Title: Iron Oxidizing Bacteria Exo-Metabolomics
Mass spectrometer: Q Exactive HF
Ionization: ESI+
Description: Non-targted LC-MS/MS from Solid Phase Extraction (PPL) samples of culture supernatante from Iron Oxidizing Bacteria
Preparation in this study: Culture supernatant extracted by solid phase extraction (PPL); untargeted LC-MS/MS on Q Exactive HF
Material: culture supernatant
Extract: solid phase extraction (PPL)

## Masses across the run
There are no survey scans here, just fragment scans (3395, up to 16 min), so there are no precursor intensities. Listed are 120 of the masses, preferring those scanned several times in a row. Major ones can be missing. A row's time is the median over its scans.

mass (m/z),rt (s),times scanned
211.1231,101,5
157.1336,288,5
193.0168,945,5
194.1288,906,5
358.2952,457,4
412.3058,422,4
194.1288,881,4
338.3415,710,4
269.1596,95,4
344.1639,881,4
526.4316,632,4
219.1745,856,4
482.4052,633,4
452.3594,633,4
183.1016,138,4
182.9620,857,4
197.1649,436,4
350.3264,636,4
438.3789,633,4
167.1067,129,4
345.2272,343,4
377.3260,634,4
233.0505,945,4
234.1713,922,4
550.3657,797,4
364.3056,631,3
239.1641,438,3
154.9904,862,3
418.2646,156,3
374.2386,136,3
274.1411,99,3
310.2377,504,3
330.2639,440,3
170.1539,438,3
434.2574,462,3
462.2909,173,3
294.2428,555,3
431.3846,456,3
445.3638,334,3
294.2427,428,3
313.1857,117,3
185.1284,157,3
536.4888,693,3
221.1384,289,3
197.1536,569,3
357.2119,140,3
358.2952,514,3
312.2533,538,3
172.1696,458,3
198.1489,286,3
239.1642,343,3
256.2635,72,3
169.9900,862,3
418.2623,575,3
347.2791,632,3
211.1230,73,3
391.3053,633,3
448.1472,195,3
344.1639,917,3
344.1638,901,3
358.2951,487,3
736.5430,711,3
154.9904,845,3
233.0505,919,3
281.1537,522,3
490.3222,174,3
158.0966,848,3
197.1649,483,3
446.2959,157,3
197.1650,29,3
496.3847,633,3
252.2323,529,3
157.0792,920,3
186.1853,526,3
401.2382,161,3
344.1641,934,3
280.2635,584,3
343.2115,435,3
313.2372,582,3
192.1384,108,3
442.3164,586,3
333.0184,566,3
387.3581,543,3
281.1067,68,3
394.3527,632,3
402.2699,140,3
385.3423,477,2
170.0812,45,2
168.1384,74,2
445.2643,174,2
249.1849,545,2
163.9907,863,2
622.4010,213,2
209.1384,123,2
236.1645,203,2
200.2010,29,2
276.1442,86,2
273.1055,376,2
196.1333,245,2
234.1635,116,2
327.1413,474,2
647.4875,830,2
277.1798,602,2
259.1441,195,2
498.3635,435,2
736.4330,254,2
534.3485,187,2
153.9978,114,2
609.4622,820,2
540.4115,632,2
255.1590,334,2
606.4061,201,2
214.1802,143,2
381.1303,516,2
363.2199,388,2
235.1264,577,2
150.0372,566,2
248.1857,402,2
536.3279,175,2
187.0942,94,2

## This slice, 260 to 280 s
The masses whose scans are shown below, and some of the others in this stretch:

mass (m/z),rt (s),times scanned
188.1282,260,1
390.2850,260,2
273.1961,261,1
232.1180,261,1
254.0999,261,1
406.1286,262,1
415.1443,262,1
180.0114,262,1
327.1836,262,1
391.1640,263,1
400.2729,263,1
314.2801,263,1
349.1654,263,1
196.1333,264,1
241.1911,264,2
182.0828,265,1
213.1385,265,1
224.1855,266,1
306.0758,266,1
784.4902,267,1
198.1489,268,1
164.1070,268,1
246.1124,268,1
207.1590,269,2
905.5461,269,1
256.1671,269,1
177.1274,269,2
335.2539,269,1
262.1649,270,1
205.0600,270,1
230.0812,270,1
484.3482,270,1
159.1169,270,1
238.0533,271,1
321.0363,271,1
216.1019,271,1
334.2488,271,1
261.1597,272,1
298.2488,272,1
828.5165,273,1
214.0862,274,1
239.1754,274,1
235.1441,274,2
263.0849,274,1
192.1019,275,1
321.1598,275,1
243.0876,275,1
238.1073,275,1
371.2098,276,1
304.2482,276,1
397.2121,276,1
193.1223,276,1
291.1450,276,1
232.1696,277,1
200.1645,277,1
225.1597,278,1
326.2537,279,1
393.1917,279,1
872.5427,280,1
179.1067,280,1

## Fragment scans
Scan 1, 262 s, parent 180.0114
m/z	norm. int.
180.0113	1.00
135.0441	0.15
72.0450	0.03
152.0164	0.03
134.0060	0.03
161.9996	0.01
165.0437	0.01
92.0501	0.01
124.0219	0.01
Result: Ion formula C8H6NO2S+; adduct and structure open. This scan alone may not settle the call.

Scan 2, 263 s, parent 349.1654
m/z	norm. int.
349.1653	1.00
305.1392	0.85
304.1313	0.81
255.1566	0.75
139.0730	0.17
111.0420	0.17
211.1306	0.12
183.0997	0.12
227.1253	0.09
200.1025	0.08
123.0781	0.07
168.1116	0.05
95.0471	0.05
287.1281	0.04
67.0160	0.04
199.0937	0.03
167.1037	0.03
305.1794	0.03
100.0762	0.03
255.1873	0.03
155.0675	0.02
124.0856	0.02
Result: Not annotated.

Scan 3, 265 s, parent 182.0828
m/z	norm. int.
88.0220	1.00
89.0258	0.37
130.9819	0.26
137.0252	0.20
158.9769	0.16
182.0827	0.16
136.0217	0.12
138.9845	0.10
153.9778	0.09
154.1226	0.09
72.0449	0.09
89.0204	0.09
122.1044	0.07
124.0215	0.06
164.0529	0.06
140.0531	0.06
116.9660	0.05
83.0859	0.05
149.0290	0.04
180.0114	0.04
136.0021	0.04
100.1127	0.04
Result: Precursor loses C2H7N to 137.0252. Low-mass fragments fit 72.0449 C3H6NO+.

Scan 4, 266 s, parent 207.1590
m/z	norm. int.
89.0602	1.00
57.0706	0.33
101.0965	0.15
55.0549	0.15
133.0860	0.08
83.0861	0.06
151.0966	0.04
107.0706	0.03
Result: Tentatively Triethylene glycol monobutyl ether, CCCCOCCOCCOCCO (C10H22O4, [M+H]+). Class: Organooxygen compounds.
Peaks:
- 151.0966 = C6H15O4+
- 133.0860 = C6H13O3+
- 101.0965 = C6H13O+
- 89.0602 = C4H9O2+
- 83.0861 = C6H11+
- 57.0706 = C4H9+
- 55.0549 = C4H7+
Candidates for C10H22O4 [M+H]+, with the chance of each:
- Triethylene glycol monobutyl ether, CCCCOCCOCCOCCO 0.61
- none of these 0.39

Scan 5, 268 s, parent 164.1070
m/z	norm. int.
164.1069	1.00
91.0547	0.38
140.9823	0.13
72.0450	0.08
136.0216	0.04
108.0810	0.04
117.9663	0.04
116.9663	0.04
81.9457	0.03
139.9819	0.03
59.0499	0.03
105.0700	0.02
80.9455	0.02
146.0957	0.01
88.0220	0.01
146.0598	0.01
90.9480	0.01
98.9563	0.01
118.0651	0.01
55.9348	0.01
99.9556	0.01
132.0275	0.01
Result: Likely formula C10H13NO ([M+H]+, ion C10H14NO+).
Peaks:
- 164.1069 = C10H14NO+ precursor
- 108.0810 = C7H10N+
- 105.0700 = C8H9+
- 91.0547 = C7H7+
- 72.0450 = C3H6NO+
- 59.0499 = C3H7O+

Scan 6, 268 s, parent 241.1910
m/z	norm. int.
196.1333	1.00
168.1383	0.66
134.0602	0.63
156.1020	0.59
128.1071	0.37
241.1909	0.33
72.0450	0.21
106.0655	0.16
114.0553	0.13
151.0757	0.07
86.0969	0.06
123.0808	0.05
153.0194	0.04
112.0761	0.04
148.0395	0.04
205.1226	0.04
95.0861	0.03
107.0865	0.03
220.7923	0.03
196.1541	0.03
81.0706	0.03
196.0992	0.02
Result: Likely formula C13H24N2O2 ([M+H]+, ion C13H25N2O2+).
Peaks:
- 241.1909 = C13H25N2O2+ precursor
- 196.1333 = C11H18NO2+
- 168.1383 = C10H18NO+
- 156.1020 = C8H14NO2+
- 128.1071 = C7H14NO+
- 123.0808 = C8H11O+
- 114.0553 = C5H8NO2+
- 112.0761 = C6H10NO+
- 106.0655 = C7H8N+
- 86.0969 = C5H12N+
- 72.0450 = C3H6NO+

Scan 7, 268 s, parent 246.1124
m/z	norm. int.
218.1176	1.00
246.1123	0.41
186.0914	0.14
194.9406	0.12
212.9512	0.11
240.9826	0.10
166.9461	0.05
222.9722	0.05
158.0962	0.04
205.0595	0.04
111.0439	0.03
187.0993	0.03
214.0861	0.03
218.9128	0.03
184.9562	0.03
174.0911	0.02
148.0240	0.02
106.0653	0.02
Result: Ion formula C14H16NO3+; adduct and structure open.
Peaks:
- 246.1123 = C14H16NO3+ precursor
- 218.1176 = C13H16NO2+
- 186.0914 = C12H12NO+
- 158.0962 = C11H12N+

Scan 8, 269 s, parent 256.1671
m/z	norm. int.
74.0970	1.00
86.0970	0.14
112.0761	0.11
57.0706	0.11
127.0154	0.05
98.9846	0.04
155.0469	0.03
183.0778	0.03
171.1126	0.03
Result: Best ion formula, uncertain: C17H22NO+.
Peaks:
- 112.0761 = C6H10NO+
- 86.0970 = C5H12N+
- 74.0970 = C4H12N+
- 57.0706 = C4H9+

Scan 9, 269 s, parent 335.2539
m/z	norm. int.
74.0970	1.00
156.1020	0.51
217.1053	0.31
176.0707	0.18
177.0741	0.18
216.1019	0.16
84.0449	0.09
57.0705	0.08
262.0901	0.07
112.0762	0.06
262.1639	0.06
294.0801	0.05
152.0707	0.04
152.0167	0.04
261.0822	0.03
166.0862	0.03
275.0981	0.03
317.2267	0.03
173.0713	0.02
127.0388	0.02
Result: Low-mass fragments fit 112.0762 C6H10NO+, 84.0449 C4H6NO+, 74.0970 C4H12N+.

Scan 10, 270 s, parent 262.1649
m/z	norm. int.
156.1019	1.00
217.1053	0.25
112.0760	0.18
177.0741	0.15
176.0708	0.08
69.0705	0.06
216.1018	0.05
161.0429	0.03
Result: Likely formula C12H23NO5 ([M+H]+, ion C12H24NO5+).
Peaks:
- 156.1019 = C8H14NO2+
- 112.0760 = C6H10NO+
- 69.0705 = C5H9+
Candidates for C12H23NO5 [M+H]+, with the chance of each:
- O=C(OCCOCCOCCO)N1CCCCC1 (in silico) 0.19
- none of these 0.81

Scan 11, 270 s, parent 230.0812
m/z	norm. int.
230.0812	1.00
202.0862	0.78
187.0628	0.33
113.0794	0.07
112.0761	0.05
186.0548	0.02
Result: Likely formula C13H11NO3 ([M+H]+, ion C13H12NO3+).
Peaks:
- 230.0812 = C13H12NO3+ precursor
- 202.0862 = C12H12NO2+
- 187.0628 = C11H9NO2+•

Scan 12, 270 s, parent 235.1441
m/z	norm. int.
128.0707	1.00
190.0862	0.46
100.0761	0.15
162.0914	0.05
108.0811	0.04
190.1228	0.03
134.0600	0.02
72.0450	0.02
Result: Likely formula C13H18N2O2 ([M+H]+, ion C13H19N2O2+).
Peaks:
- 190.0862 = C11H12NO2+
- 162.0914 = C10H12NO+
- 128.0707 = C6H10NO2+
- 100.0761 = C5H10NO+
Candidates for C13H18N2O2 [M+H]+, with the chance of each:
- Cc1ccc(NC(=O)CCC(=O)N(C)C)cc1 (in silico) 0.12
- none of these 0.88

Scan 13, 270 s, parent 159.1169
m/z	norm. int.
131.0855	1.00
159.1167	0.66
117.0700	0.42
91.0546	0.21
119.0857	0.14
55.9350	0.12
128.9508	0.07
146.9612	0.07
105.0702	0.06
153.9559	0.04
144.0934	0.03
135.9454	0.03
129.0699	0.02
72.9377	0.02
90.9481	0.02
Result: Ion formula C12H15+; adduct and structure open.
Peaks:
- 159.1167 = C12H15+ precursor
- 131.0855 = C10H11+
- 119.0857 = C9H11+
- 117.0700 = C9H9+
- 105.0702 = C8H9+
- 91.0546 = C7H7+

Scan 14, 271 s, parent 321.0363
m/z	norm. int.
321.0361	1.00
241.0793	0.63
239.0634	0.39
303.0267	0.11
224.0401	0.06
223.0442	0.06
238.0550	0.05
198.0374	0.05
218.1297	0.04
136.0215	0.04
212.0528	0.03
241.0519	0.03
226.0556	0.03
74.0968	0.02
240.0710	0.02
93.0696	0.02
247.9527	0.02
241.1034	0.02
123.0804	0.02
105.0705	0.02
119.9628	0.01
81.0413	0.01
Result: Likely formula C14H12N2O3S2 ([M+H]+, ion C14H13N2O3S2+). Class: Benzothiazoles.
Peaks:
- 321.0361 = C14H13N2O3S2+ precursor
- 303.0267 = C14H11N2O2S2+
- 241.0793 = C14H13N2S+
- 239.0634 = C14H11N2S+
- 224.0401 = C13H8N2S+•
- 212.0528 = C13H10NS+
- 198.0374 = C12H8NS+
- 136.0215 = C7H6NS+
Candidates for C14H12N2O3S2 [M+H]+, with the chance of each:
- Cc1ccc2nc(-c3ccc(N)cc3)sc2c1S(=O)(=O)O 0.39
- none of these 0.61

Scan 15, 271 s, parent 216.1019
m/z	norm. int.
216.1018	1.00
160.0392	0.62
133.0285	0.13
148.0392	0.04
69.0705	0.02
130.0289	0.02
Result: Ion formula C13H14NO2+; adduct and structure open. Class: Isoindoles and derivatives.
Peaks:
- 216.1018 = C13H14NO2+ precursor
- 160.0392 = C9H6NO2+
- 148.0392 = C8H6NO2+
- 133.0285 = C8H5O2+
Candidates, with the chance of each:
- 2-pent-4-enylisoindole-1,3-dione, C=CCCCN1C(=O)c2ccccc2C1=O as [M+H]+ 0.14
- 2-(piperidine-1-carbonyl)benzoic acid, O=C(O)c1ccccc1C(=O)N1CCCCC1 as [M+H-H2O]+ 0.12
- 2-(3-methylbut-2-enyl)isoindole-1,3-dione, CC(C)=CCN1C(=O)c2ccccc2C1=O as [M+H]+ 0.03
- none of these 0.71

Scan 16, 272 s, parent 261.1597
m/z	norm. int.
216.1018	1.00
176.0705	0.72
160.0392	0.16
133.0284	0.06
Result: Likely formula C15H20N2O2 ([M+H]+, ion C15H21N2O2+). Class: Piperidines.
Peaks:
- 216.1018 = C13H14NO2+
- 176.0705 = C10H10NO2+
- 160.0392 = C9H6NO2+
- 133.0284 = C8H5O2+
Candidates for C15H20N2O2 [M+H]+, with the chance of each:
- CN(C)C(=O)c1ccccc1C(=O)N1CCCCC1 (in silico) 0.22
- none of these 0.78

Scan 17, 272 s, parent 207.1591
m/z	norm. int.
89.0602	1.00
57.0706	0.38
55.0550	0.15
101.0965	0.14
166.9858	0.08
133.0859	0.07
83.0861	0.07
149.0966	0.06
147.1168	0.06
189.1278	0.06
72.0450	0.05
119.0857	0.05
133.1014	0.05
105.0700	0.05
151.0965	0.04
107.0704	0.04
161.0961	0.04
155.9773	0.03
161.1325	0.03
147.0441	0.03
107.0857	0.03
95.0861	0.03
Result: Likely Triethylene glycol monobutyl ether, CCCCOCCOCCOCCO (C10H22O4, [M+H]+). Class: Organooxygen compounds.
Peaks:
- 151.0965 = C6H15O4+ (piece *OCCOCCOCCO)
- 133.0859 = C6H13O3+ (piece *CCOCCOCCO)
- 119.0857 = C9H11+
- 105.0700 = C8H9+
- 101.0965 = C6H13O+ (piece *CCOCCCC)
- 89.0602 = C4H9O2+ (piece *CCOCCO)
- 83.0861 = C6H11+
- 57.0706 = C4H9+ (piece *CCCC)
- 55.0550 = C4H7+
Candidates for C10H22O4 [M+H]+, with the chance of each:
- Triethylene glycol monobutyl ether, CCCCOCCOCCOCCO 0.83
- none of these 0.17

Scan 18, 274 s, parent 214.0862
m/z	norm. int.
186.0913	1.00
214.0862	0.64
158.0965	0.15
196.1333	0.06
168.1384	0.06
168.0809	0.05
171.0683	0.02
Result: Ion formula C13H12NO2+; adduct and structure open.
Peaks:
- 214.0862 = C13H12NO2+ precursor
- 186.0913 = C12H12NO+
- 168.0809 = C12H10N+
- 158.0965 = C11H12N+

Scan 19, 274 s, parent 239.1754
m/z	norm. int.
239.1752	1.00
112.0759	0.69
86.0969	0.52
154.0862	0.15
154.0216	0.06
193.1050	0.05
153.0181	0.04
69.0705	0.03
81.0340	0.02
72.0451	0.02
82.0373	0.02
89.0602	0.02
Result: Likely formula C13H22N2O2 ([M+H]+, ion C13H23N2O2+).
Peaks:
- 239.1752 = C13H23N2O2+ precursor
- 154.0862 = C8H12NO2+
- 112.0759 = C6H10NO+
- 86.0969 = C5H12N+
- 69.0705 = C5H9+
Candidates for C13H22N2O2 [M+H]+, with the chance of each:
- 1,3-di(piperidin-1-yl)propane-1,3-dione, O=C(CC(=O)N1CCCCC1)N1CCCCC1 0.51
- none of these 0.49

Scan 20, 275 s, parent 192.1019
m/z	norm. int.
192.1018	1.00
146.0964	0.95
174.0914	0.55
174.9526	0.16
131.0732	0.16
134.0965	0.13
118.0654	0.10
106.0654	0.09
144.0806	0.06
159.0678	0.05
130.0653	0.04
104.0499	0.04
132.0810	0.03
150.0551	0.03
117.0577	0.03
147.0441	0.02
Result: Ion formula C11H14NO2+; adduct and structure open.
Peaks:
- 192.1018 = C11H14NO2+ precursor
- 174.0914 = C11H12NO+
- 146.0964 = C10H12N+
- 144.0806 = C10H10N+
- 134.0965 = C9H12N+
- 131.0732 = C9H9N+•
- 130.0653 = C9H8N+
- 118.0654 = C8H8N+
- 106.0654 = C7H8N+

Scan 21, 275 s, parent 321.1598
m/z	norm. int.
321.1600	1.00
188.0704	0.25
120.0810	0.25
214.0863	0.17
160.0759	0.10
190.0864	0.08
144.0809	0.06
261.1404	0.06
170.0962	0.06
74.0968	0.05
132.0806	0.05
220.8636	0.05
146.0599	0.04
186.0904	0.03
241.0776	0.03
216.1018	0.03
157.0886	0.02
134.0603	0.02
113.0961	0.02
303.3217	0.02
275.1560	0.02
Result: Likely formula C20H20N2O2 ([M+H]+, ion C20H21N2O2+).
Peaks:
- 321.1600 = C20H21N2O2+ precursor
- 275.1560 = C19H19N2+
- 241.0776 = C17H9N2+
- 216.1018 = C13H14NO2+
- 214.0863 = C13H12NO2+
- 190.0864 = C11H12NO2+
- 188.0704 = C11H10NO2+
- 170.0962 = C12H12N+
- 160.0759 = C10H10NO+
- 146.0599 = C9H8NO+
- 144.0809 = C10H10N+
- 134.0603 = C8H8NO+
- 132.0806 = C9H10N+
- 120.0810 = C8H10N+
- 113.0961 = C7H13O+
- 74.0968 = C4H12N+

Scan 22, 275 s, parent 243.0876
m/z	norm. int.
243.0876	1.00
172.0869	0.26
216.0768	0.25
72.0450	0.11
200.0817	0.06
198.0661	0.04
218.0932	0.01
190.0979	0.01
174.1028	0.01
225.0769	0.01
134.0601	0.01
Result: lumichrome, C12H10N4O2, [M+H]+, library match (level 2). SMILES Cc1cc2nc3nc(O)nc(O)c3nc2cc1C. Compound class: Pteridines and derivatives.
Peaks:
- 243.0876 = C12H11N4O2+ precursor
- 216.0768 = C11H10N3O2+
- 200.0817 = C11H10N3O+
- 198.0661 = C11H8N3O+
- 172.0869 = C10H10N3+

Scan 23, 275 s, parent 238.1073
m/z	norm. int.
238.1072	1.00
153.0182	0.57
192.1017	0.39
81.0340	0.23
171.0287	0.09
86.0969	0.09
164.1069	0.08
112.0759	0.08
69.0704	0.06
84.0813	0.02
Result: Likely formula C12H15NO4 ([M+H]+, ion C12H16NO4+).
Peaks:
- 238.1072 = C12H16NO4+ precursor
- 192.1017 = C11H14NO2+
- 164.1069 = C10H14NO+
- 153.0182 = C7H5O4+
- 112.0759 = C6H10NO+
- 86.0969 = C5H12N+
- 84.0813 = C5H10N+
- 81.0340 = C5H5O+
- 69.0704 = C5H9+
Candidates for C12H15NO4 [M+H]+, with the chance of each:
- 2-[5-(piperidine-1-carbonyl)furan-2-yl]acetic acid, O=C(O)Cc1ccc(C(=O)N2CCCCC2)o1 0.24
- none of these 0.76

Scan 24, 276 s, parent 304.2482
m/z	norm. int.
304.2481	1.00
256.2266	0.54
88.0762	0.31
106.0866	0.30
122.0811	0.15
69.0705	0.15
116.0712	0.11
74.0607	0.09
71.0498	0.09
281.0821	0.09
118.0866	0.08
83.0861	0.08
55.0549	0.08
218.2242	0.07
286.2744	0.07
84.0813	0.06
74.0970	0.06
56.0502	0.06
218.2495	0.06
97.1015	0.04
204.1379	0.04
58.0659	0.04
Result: Ion formula C16H34NO4+; adduct and structure open.
Peaks:
- 304.2481 = C16H34NO4+ precursor
- 122.0811 = C4H12NO3+
- 118.0866 = C5H12NO2+
- 116.0712 = C5H10NO2+
- 106.0866 = C4H12NO2+
- 97.1015 = C7H13+
- 88.0762 = C4H10NO+
- 84.0813 = C5H10N+
- 83.0861 = C6H11+
- 74.0970 = C4H12N+
- 74.0607 = C3H8NO+
- 71.0498 = C4H7O+
- 69.0705 = C5H9+
- 58.0659 = C3H8N+
- 56.0502 = C3H6N+
- 55.0549 = C4H7+

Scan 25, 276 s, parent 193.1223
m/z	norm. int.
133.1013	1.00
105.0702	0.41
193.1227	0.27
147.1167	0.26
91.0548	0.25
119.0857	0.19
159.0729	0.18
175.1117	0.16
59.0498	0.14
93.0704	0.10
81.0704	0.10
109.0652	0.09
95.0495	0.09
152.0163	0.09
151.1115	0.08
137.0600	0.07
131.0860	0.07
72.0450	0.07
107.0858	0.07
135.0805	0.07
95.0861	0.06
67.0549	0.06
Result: Ion formula C12H17O2+; adduct and structure open. Possibly formed in the source.
Peaks:
- 193.1227 = C12H17O2+ precursor
- 175.1117 = C12H15O+
- 151.1115 = C10H15O+
- 147.1167 = C11H15+
- 137.0600 = C8H9O2+
- 135.0805 = C9H11O+
- 133.1013 = C10H13+
- 131.0860 = C10H11+
- 119.0857 = C9H11+
- 109.0652 = C7H9O+
- 107.0858 = C8H11+
- 105.0702 = C8H9+
- 95.0861 = C7H11+
- 95.0495 = C6H7O+
- 93.0704 = C7H9+
- 91.0548 = C7H7+
- 81.0704 = C6H9+
- 67.0549 = C5H7+
- 59.0498 = C3H7O+

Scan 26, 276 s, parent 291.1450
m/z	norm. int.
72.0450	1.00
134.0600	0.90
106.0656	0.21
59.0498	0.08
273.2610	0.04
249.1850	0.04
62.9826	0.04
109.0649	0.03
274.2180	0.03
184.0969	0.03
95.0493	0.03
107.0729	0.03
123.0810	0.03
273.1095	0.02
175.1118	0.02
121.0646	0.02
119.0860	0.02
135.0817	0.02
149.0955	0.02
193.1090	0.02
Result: Candidate ion formulas, none certain: C14H19N4O3+ 0.67. Top candidate: [M+H]+ of C14H18N4O3. If C14H19N4O3+: assigned ions: 134.0600 C8H8NO+, 106.0656 C7H8N+, 72.0450 C3H6NO+, 59.0498 C3H7O+.

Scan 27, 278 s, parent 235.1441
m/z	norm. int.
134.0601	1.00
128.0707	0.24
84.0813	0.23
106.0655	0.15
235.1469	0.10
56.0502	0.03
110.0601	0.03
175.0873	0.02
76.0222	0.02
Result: Likely formula C13H18N2O2 ([M+H]+, ion C13H19N2O2+). Class: Benzene and substituted derivatives.
Peaks:
- 235.1469 = C13H19N2O2+ precursor
- 134.0601 = C8H8NO+
- 128.0707 = C6H10NO2+
- 106.0655 = C7H8N+
- 84.0813 = C5H10N+
Candidates for C13H18N2O2 [M+H]+, with the chance of each:
- CN(C(=O)N1CCC(O)CC1)c1ccccc1 (in silico) 0.14
- none of these 0.86

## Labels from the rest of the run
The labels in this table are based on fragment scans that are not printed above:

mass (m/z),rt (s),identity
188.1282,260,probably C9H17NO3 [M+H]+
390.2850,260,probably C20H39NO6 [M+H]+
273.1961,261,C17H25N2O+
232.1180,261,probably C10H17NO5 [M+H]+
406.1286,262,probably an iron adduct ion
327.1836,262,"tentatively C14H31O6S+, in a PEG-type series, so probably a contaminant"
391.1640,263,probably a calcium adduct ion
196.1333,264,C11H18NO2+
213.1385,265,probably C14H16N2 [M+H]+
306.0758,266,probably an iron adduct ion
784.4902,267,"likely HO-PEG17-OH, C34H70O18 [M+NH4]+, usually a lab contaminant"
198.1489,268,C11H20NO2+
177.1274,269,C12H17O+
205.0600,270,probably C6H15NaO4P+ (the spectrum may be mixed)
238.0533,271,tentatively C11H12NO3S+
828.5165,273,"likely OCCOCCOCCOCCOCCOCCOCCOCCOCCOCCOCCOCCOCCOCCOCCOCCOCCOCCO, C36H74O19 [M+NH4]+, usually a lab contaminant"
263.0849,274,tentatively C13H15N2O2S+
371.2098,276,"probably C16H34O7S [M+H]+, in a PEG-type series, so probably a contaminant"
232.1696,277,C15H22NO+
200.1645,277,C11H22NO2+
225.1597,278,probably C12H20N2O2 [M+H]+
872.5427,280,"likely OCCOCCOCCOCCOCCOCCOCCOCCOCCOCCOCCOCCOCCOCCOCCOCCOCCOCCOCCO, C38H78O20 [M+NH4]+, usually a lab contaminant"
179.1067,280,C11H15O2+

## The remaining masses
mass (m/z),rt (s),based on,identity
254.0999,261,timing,probably [M+Na]+ of the molecule that gives 232.1180 (C10H17NO5)
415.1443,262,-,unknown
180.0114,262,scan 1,probably C8H6NO2S+
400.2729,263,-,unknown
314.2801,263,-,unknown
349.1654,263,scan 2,unknown
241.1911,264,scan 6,probably C13H24N2O2 [M+H]+
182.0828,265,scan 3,unknown
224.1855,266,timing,"probably [M+NH4]+ of the molecule that gives 207.1590 (likely Triethylene glycol monobutyl ether), usually a lab contaminant"
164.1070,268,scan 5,probably C10H13NO [M+H]+
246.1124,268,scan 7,C14H16NO3+
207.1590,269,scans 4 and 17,"likely Triethylene glycol monobutyl ether, C10H22O4 [M+H]+, usually a lab contaminant"
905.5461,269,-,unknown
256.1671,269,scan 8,tentatively C17H22NO+
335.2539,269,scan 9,unknown
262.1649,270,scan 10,probably C12H23NO5 [M+H]+
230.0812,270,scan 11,probably C13H11NO3 [M+H]+
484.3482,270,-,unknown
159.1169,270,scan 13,C12H15+
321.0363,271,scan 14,probably C14H12N2O3S2 [M+H]+
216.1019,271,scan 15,C13H14NO2+
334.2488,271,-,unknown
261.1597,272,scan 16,probably C15H20N2O2 [M+H]+
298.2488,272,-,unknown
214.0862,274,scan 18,C13H12NO2+
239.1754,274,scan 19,probably C13H22N2O2 [M+H]+
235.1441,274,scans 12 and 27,probably C13H18N2O2 [M+H]+
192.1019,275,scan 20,C11H14NO2+
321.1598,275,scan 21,probably C20H20N2O2 [M+H]+
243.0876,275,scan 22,"putatively lumichrome, C12H10N4O2 [M+H]+"
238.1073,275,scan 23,probably C12H15NO4 [M+H]+
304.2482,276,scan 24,C16H34NO4+
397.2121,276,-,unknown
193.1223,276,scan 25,C12H17O2+
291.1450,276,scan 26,unknown
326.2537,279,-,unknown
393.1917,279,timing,"probably [M+Na]+ of the molecule that gives 371.2098 (C16H34O7S), in a PEG-type series, so probably a contaminant"

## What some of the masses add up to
- At 261 s, 2 masses probably come from one molecule, C10H17NO5: 232.1180 [M+H]+ and 254.0999 [M+Na]+.
- At 269 s, 2 masses probably come from one molecule, likely Triethylene glycol monobutyl ether (C10H22O4), usually a lab contaminant: 207.1590 [M+H]+ and 224.1855 [M+NH4]+.
- At 276 s, 2 masses probably come from one molecule, C16H34O7S, in a PEG-type series, so probably a contaminant: 371.2098 [M+H]+ and 393.1917 [M+Na]+.